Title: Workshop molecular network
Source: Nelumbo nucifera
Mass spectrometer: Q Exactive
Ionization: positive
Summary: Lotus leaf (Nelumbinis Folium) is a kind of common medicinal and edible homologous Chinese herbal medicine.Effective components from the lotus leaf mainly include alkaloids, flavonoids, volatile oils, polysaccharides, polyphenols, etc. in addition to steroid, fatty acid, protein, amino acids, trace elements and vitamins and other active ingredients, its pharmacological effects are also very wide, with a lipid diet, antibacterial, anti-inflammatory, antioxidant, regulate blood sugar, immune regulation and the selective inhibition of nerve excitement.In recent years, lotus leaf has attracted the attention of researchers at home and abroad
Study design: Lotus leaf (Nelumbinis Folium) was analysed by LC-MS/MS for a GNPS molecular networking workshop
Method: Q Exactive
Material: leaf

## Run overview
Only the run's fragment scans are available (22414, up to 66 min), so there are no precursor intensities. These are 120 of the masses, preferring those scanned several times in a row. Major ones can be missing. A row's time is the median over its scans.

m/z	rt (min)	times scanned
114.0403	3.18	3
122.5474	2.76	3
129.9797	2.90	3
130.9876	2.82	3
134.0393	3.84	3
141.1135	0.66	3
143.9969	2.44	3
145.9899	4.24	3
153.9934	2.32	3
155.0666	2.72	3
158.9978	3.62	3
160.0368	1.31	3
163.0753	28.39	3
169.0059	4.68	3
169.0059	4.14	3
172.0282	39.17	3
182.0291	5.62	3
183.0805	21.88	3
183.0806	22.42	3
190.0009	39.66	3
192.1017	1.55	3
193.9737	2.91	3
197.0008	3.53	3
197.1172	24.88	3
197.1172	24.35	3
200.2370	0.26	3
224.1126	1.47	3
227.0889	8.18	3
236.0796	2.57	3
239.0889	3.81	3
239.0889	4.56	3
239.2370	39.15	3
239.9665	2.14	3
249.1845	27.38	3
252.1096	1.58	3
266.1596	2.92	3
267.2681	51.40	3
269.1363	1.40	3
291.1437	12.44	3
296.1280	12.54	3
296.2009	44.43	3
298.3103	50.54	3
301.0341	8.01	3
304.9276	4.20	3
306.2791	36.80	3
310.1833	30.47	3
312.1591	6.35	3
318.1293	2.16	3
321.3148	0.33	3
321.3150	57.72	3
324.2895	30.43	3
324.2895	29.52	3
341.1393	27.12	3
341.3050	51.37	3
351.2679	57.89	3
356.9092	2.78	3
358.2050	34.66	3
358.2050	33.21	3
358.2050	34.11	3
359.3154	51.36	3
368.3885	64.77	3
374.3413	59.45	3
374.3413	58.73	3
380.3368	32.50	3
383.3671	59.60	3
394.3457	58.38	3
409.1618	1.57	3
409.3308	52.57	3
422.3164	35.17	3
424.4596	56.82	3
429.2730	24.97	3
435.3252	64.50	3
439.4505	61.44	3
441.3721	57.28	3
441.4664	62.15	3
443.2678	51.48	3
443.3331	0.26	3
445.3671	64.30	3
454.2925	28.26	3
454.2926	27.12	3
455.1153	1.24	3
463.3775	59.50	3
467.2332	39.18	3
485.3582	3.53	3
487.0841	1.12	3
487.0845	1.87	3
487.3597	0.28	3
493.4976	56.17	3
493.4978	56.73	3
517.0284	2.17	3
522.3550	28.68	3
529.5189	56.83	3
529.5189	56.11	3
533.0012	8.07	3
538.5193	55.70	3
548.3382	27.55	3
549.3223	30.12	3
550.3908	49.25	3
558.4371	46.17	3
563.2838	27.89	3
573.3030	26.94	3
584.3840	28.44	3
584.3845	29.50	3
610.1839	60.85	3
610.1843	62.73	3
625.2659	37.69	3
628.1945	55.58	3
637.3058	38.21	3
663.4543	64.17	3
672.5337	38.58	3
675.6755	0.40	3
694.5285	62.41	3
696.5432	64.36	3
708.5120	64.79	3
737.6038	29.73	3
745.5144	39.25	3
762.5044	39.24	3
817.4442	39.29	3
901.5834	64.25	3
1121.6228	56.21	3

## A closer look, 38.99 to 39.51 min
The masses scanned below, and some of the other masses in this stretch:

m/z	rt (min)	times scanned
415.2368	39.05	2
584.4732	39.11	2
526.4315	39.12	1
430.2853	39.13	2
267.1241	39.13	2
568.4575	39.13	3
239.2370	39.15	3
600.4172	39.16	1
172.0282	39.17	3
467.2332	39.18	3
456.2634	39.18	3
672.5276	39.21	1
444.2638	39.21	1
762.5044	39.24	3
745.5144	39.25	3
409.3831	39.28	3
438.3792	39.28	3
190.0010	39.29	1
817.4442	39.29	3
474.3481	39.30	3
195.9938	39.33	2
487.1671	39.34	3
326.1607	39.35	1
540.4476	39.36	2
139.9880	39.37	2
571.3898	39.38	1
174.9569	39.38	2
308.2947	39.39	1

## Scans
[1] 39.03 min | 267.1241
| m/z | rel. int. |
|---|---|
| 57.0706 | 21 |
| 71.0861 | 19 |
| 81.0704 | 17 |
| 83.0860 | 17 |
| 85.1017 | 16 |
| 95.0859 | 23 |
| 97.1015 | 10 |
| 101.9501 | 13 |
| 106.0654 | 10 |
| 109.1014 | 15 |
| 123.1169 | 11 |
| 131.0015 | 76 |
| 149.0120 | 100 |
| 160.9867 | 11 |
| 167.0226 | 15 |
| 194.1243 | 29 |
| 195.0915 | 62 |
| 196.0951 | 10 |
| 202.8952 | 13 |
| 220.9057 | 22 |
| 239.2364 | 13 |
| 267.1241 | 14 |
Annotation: Reads as metal adduct ion. Confidence 0.56.

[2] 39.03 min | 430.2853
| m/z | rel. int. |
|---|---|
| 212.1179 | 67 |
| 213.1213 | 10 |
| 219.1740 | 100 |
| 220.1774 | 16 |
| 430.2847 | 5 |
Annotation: Ion formula probably C28H36N3O+. Confidence 0.63.
Assigned peaks: 212.1179 = C13H14N3+; 219.1740 = C15H23O+; 430.2847 = C28H36N3O+ precursor
Possible structures for C28H35N3O [M+H]+ (probability): 13% CC(C)(C)c1cc(CNC(=Nc2ccccc2)Nc2ccccc2)cc(C(C)(C)C)c1O (in silico); 87% something else

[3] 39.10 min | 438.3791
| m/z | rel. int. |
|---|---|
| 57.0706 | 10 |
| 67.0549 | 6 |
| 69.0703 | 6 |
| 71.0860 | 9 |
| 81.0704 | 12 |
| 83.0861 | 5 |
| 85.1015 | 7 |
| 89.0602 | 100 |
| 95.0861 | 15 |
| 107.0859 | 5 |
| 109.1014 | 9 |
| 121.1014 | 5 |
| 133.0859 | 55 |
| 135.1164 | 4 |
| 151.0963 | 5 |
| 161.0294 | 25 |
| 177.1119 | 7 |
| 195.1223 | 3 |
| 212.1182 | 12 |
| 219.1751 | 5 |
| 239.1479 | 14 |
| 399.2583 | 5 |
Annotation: C23H52NO6+; most likely C23H48O6 as [M+NH4]+. No structure assigned. Confidence 0.82. Class: Organooxygen compounds. A better scan would help confirm this.
Assigned peaks: 57.0706 = C4H9+; 67.0549 = C5H7+; 69.0703 = C5H9+; 71.0860 = C5H11+; 81.0704 = C6H9+; 83.0861 = C6H11+; 85.1015 = C6H13+; 95.0861 = C7H11+; 107.0859 = C8H11+; 109.1014 = C8H13+; 121.1014 = C9H13+; 135.1164 = C10H15+; 151.0963 = C6H15O4+; 219.1751 = C15H23O+
Possible structures for C23H48O6 [M+NH4]+ (probability): 8% 2-[2-[2-[2-(2-tridecoxyethoxy)ethoxy]ethoxy]ethoxy]ethanol, CCCCCCCCCCCCCOCCOCCOCCOCCOCCO; 6% CCCCCCCCCCCC(C)OCCOCCOCCOCCOCCO (in silico); 86% something else

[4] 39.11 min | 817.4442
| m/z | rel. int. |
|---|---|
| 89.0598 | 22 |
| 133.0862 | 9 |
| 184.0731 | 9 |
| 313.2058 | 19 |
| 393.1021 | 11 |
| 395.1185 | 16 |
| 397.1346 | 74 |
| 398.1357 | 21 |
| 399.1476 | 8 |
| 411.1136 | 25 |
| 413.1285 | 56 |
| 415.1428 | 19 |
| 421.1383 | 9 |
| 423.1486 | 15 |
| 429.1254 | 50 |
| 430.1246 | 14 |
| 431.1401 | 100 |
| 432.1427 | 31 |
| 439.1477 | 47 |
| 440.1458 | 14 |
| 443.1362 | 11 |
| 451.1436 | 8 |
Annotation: Small ions: 133.0862 C6H13O3+, 89.0598 C4H9O2+. Often a marker: 89.0598 (polyethylene glycol unit); isomers are possible.

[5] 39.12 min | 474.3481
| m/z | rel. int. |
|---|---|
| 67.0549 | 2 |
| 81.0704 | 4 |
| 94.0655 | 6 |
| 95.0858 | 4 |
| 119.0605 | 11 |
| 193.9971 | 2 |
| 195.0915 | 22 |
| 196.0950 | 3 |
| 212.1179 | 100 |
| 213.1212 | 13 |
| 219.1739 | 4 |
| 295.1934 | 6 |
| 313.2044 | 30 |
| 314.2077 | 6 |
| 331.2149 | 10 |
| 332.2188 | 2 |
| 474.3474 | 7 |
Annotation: Small ions: 119.0605 C7H7N2+, 94.0655 C6H8N+.

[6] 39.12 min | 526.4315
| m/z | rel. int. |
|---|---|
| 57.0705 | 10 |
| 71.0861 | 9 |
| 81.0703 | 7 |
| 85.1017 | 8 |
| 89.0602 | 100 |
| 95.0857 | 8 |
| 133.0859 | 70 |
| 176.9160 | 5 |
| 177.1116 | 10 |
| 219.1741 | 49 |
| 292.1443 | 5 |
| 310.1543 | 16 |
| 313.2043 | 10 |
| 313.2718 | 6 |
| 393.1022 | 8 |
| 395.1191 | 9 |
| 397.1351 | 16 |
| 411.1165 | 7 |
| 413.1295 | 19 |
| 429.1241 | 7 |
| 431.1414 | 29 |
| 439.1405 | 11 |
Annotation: Ion formula probably C27H60NO8+. Confidence 0.69.
Assigned peaks: 57.0705 = C4H9+; 71.0861 = C5H11+; 81.0703 = C6H9+; 85.1017 = C6H13+; 95.0857 = C7H11+; 219.1741 = C15H23O+
Possible structures for C27H56O8 [M+NH4]+ (probability): 44% CCCCCCCCCCCCCOCCOCCOCCOCCOCCOCCOCCO; 3% CC(C)CCCCCCCCCCOCCOCCOCCOCCOCCOCCOCCO; 53% something else

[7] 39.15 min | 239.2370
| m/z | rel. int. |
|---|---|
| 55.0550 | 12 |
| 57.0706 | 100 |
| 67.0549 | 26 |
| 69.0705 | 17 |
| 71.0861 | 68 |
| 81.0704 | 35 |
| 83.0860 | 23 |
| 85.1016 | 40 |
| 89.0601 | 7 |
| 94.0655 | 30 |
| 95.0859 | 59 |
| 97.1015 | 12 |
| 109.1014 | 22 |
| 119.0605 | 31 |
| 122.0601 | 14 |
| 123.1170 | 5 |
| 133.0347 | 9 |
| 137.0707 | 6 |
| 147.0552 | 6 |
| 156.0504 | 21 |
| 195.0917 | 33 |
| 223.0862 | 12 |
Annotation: The ion is C16H31O+. Confidence 1.00. Class: Fatty Acyls.
Assigned peaks: 55.0550 = C4H7+; 57.0706 = C4H9+; 67.0549 = C5H7+; 69.0705 = C5H9+; 71.0861 = C5H11+; 81.0704 = C6H9+; 83.0860 = C6H11+; 85.1016 = C6H13+; 95.0859 = C7H11+; 97.1015 = C7H13+; 109.1014 = C8H13+; 123.1170 = C9H15+

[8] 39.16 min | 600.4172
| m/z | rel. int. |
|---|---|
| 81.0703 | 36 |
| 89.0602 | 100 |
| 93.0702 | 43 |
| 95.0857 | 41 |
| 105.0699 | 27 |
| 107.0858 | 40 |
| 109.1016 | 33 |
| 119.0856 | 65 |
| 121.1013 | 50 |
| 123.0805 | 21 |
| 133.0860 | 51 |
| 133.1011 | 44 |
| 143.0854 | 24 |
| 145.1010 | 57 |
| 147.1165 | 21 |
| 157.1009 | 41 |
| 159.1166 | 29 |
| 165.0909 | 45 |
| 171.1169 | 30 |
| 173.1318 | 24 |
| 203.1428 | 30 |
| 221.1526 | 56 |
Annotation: Small ions: 171.1169 C13H15+, 159.1166 C12H15+, 157.1009 C12H13+, 147.1165 C11H15+, 145.1010 C11H13+, 143.0854 C11H11+, 133.1011 C10H13+, 133.0860 C6H13O3+, 123.0805 C8H11O+, 121.1013 C9H13+, 119.0856 C9H11+, 109.1016 C8H13+, 107.0858 C8H11+, 105.0699 C8H9+, 95.0857 C7H11+, 93.0702 C7H9+, 89.0602 C4H9O2+, 81.0703 C6H9+. Often a marker: 133.0860 (polyethylene glycol unit), 89.0602 (polyethylene glycol unit); isomers are possible.

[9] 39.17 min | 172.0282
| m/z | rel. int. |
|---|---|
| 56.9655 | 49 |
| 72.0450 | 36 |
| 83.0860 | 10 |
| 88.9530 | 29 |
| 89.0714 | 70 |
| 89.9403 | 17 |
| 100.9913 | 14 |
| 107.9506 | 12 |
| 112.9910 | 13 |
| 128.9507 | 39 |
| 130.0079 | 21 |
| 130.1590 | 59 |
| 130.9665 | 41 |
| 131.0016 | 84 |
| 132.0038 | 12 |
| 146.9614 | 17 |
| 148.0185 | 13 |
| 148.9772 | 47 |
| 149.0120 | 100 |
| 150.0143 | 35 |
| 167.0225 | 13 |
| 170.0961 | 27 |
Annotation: Not annotated.

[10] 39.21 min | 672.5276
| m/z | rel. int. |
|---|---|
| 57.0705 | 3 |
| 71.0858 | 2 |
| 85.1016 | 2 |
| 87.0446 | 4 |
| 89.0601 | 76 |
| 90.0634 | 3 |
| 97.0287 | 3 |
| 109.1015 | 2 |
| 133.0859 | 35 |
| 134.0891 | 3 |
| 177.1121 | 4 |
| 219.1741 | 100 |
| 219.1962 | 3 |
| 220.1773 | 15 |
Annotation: Ion formula probably C34H74NO11+. This spectrum alone may not be enough to confirm it. Confidence 0.61.
Assigned peaks: 89.0601 = C4H9O2+; 133.0859 = C6H13O3+; 177.1121 = C8H17O4+; 219.1741 = C15H23O+
Possible structures for C34H70O11 [M+NH4]+ (probability): 21% CCCCCCCCCCCCCCOCCOCCOCCOCCOCCOCCOCCOCCOCCOCCO; 79% something else

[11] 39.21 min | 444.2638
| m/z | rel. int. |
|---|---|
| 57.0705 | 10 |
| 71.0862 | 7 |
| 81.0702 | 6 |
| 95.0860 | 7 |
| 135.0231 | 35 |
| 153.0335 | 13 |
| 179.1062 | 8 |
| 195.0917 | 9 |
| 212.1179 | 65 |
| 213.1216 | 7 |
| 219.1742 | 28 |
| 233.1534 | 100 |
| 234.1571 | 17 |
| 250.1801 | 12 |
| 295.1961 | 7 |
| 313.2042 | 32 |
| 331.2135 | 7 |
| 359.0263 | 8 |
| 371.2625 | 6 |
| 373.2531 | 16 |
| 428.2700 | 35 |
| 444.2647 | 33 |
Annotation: Tentative formulas, best first: C28H34N3O2+ 0.48. Small ions: 95.0860 C7H11+, 81.0702 C6H9+.

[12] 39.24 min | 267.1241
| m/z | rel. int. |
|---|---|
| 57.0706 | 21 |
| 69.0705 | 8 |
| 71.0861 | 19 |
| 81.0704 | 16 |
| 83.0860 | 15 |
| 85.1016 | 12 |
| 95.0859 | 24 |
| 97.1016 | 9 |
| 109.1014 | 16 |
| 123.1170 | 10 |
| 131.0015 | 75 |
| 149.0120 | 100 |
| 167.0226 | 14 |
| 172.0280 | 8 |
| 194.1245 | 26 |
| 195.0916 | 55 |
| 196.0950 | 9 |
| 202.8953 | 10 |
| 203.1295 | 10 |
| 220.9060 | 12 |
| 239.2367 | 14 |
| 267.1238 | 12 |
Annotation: Reads as metal adduct ion. Confidence 0.56.

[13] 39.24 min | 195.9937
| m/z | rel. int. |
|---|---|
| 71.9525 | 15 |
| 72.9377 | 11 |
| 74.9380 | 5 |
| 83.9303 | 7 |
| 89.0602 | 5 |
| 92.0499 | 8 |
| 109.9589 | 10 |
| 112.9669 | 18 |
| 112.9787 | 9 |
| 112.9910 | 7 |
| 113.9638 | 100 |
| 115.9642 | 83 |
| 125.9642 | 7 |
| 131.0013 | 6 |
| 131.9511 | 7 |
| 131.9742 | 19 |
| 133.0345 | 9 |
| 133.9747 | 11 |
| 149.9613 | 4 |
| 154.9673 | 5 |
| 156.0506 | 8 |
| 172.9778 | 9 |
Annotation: Reads as inorganic or metal-containing ion. Confidence 0.80.

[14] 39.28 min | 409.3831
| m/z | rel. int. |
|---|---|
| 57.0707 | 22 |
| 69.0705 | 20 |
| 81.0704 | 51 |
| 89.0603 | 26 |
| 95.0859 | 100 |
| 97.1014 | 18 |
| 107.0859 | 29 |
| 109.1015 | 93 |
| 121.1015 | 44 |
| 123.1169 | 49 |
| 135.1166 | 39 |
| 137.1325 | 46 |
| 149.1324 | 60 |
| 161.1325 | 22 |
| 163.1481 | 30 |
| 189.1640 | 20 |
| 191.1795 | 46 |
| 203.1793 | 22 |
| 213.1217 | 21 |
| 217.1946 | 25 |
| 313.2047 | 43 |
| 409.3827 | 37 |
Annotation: The ion is C30H49+. Confidence 1.00.
Assigned peaks: 57.0707 = C4H9+; 69.0705 = C5H9+; 81.0704 = C6H9+; 95.0859 = C7H11+; 97.1014 = C7H13+; 107.0859 = C8H11+; 109.1015 = C8H13+; 121.1015 = C9H13+; 123.1169 = C9H15+; 135.1166 = C10H15+; 137.1325 = C10H17+; 149.1324 = C11H17+; 161.1325 = C12H17+; 163.1481 = C12H19+; 189.1640 = C14H21+; 191.1795 = C14H23+; 203.1793 = C15H23+; 217.1946 = C16H25+; 409.3827 = C30H49+ precursor

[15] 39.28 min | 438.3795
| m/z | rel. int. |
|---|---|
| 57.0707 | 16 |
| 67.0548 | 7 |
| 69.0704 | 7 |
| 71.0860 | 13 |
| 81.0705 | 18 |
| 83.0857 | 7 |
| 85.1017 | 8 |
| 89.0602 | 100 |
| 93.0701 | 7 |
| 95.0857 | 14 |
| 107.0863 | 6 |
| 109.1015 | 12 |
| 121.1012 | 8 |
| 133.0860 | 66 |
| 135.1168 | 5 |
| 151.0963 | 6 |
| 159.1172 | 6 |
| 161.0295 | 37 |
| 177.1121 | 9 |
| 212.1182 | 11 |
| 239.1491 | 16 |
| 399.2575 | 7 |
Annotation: Small ions: 159.1172 C12H15+, 133.0860 C6H13O3+, 121.1012 C9H13+, 109.1015 C8H13+, 95.0857 C7H11+, 93.0701 C7H9+, 89.0602 C4H9O2+, 85.1017 C6H13+, 83.0857 C6H11+, 71.0860 C5H11+, 69.0704 C5H9+. Often a marker: 133.0860 (polyethylene glycol unit), 89.0602 (polyethylene glycol unit); isomers are possible.

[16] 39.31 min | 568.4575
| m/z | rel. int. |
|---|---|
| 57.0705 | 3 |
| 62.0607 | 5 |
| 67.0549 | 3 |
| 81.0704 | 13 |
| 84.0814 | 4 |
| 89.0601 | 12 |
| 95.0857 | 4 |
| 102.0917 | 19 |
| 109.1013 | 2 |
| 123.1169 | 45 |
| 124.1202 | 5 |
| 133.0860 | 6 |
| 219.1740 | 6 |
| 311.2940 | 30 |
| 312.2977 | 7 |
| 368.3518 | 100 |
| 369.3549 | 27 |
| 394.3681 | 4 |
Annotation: C33H62NO6+; most likely C33H61NO6 as [M+H]+. No structure assigned. Confidence 0.82.
Assigned peaks: 62.0607 = C2H8NO+; 81.0704 = C6H9+; 102.0917 = C5H12NO+; 123.1169 = C9H15+; 219.1740 = C15H23O+; 311.2940 = C20H39O2+; 368.3518 = C23H46NO2+
Possible structures for C33H61NO6 [M+H]+ (probability): 21% CCCCCCCCCCCCCCCCCC(=O)OCCN1C(C)(C)CC(OC(=O)CCC(=O)O)CC1(C)C (in silico); 79% something else

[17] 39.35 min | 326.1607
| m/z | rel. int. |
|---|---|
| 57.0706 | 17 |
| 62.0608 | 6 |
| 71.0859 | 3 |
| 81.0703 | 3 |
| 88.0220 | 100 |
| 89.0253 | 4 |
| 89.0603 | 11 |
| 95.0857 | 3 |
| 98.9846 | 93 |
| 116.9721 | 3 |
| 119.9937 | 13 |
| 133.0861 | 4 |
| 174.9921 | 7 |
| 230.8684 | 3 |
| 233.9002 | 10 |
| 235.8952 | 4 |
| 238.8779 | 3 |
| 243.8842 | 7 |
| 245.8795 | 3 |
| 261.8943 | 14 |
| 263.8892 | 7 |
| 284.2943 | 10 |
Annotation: Tentatively CN(C)C(=S)Sc1cc(C(C)(C)C)c(O)c(C(C)(C)C)c1 or a related isomer (C17H27NOS2, [M+H]+). Some main peaks are unassigned, so the spectrum may be mixed.

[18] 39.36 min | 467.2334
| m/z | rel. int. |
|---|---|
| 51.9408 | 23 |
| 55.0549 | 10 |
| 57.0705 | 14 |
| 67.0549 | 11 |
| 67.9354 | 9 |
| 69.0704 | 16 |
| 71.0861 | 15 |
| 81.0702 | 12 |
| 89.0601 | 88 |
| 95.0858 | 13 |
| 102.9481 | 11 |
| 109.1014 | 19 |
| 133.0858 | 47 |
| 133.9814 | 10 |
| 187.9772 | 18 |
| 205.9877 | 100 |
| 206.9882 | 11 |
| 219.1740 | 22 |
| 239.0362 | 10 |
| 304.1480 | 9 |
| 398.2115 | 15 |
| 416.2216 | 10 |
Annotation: Small ions: 133.0858 C6H13O3+, 109.1014 C8H13+, 95.0858 C7H11+, 89.0601 C4H9O2+, 81.0702 C6H9+, 71.0861 C5H11+, 69.0704 C5H9+. Often a marker: 133.0858 (polyethylene glycol unit), 89.0601 (polyethylene glycol unit); isomers are possible.

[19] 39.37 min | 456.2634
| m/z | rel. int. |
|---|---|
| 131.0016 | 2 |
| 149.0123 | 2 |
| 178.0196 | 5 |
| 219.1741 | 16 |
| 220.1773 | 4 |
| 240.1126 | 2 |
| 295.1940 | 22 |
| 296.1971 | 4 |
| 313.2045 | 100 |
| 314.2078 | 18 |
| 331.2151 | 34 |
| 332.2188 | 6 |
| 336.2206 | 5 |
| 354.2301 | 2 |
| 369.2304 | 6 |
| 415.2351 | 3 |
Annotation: No annotation.

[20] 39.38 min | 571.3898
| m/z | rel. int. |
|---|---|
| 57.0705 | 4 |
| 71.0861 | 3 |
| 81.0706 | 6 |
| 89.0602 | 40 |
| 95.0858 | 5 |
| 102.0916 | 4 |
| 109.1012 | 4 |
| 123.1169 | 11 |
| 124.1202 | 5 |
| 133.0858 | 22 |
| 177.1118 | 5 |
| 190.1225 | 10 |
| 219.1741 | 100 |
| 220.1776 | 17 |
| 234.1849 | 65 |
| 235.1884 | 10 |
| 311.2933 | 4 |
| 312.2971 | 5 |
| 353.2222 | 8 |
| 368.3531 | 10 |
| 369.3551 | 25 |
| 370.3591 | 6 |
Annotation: Small ions: 133.0858 C6H13O3+, 123.1169 C9H15+, 89.0602 C4H9O2+. Often a marker: 133.0858 (polyethylene glycol unit), 89.0602 (polyethylene glycol unit); isomers are possible.

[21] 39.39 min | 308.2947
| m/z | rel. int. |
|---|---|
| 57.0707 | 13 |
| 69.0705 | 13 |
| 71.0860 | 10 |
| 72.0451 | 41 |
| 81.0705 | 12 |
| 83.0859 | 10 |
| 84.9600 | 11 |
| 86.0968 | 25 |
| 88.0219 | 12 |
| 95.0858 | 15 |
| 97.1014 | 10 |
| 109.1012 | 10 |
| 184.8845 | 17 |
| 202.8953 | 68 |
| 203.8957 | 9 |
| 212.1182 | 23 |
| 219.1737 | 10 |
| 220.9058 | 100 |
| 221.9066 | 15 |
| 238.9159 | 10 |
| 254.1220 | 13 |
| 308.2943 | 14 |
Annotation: Ion formula probably C20H38NO+. Some main peaks are unassigned, so the spectrum may be mixed.

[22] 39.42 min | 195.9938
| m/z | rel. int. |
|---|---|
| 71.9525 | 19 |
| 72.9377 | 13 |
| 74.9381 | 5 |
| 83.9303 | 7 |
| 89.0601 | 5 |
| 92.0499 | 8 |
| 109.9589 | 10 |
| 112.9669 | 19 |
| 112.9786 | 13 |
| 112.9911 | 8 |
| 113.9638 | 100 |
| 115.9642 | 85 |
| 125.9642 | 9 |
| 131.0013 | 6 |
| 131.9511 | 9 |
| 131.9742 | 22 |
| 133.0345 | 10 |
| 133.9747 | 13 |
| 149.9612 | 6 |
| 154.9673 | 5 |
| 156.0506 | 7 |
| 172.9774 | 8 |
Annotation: Reads as inorganic or metal-containing ion. Confidence 0.80.

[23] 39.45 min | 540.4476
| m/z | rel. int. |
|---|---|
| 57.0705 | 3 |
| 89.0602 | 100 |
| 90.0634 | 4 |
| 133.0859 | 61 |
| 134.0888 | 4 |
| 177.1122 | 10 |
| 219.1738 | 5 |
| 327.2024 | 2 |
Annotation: C28H62NO8+; most likely C28H58O8 as [M+NH4]+. No structure assigned. Confidence 0.91. Class: Organooxygen compounds.
Assigned peaks: 219.1738 = C15H23O+
Possible structures for C28H58O8 [M+NH4]+ (probability): 21% CCCCCCCCCCCCCCOCCOCCOCCOCCOCCOCCOCCO; 8% CCCCCCCCCCCCC(C)OCCOCCOCCOCCOCCOCCOCCO (in silico); 71% something else

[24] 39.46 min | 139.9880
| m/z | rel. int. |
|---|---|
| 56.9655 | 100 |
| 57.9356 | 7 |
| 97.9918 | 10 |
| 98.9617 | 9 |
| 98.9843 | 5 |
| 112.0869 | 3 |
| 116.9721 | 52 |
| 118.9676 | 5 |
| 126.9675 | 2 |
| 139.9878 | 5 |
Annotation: Reads as inorganic or metal-containing ion. Confidence 0.80.

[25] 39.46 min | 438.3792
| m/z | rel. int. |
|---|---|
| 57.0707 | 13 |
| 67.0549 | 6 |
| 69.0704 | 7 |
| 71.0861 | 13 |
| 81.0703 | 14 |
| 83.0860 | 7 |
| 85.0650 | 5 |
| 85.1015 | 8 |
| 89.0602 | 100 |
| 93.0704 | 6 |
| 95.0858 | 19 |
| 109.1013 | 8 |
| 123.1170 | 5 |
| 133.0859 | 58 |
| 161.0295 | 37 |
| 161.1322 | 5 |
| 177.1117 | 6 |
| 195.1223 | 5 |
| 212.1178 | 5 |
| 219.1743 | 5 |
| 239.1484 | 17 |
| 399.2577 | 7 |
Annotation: Small ions: 133.0859 C6H13O3+, 123.1170 C9H15+, 109.1013 C8H13+, 95.0858 C7H11+, 93.0704 C7H9+, 89.0602 C4H9O2+, 85.1015 C6H13+, 83.0860 C6H11+, 81.0703 C6H9+, 71.0861 C5H11+, 69.0704 C5H9+. Often a marker: 133.0859 (polyethylene glycol unit), 89.0602 (polyethylene glycol unit); isomers are possible.

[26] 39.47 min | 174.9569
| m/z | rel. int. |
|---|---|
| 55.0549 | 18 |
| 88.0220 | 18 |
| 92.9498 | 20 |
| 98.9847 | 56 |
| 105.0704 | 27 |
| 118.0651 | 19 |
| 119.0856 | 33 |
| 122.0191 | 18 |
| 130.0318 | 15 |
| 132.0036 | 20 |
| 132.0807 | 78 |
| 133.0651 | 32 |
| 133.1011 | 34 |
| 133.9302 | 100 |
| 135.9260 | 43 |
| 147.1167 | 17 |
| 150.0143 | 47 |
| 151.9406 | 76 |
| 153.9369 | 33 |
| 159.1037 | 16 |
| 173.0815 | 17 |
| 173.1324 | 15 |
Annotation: Not annotated.

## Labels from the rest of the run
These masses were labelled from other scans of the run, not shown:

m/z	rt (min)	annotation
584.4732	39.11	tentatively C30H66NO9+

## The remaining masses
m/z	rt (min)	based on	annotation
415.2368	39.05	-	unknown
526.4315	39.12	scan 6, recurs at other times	tentatively C27H60NO8+ (perhaps background, or a peak's tail)
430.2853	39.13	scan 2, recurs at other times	tentatively C28H36N3O+ (perhaps background, or a peak's tail)
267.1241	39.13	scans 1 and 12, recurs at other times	probably a metal adduct ion (perhaps background, or a peak's tail)
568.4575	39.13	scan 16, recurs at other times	probably C33H61NO6 [M+H]+ (perhaps background, or a peak's tail)
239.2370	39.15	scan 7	C16H31O+
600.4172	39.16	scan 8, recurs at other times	unknown (perhaps background, or a peak's tail)
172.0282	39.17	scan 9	unknown
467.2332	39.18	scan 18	unknown
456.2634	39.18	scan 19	unknown
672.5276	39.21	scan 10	tentatively C34H74NO11+
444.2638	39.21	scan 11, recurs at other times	unknown (perhaps background, or a peak's tail)
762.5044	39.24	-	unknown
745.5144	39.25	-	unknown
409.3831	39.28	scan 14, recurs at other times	C30H49+ (perhaps background, or a peak's tail)
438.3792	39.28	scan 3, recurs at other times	probably C23H48O6 [M+NH4]+ (perhaps background, or a peak's tail)
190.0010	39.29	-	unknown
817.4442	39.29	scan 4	unknown
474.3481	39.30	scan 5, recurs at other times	unknown (perhaps background, or a peak's tail)
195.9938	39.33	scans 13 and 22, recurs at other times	probably an inorganic or metal-containing ion (perhaps background, or a peak's tail)
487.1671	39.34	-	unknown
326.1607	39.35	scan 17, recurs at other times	tentatively CN(C)C(=S)Sc1cc(C(C)(C)C)c(O)c(C(C)(C)C)c1 or an isomer, C17H27NOS2 [M+H]+ (the spectrum may be mixed) (perhaps background, or a peak's tail)
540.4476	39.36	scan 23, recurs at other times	probably C28H58O8 [M+NH4]+ (perhaps background, or a peak's tail)
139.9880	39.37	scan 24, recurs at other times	probably an inorganic or metal-containing ion (perhaps background, or a peak's tail)
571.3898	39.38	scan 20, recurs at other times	unknown (perhaps background, or a peak's tail)
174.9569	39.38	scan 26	unknown
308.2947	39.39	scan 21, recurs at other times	tentatively C20H38NO+ (the spectrum may be mixed) (perhaps background, or a peak's tail)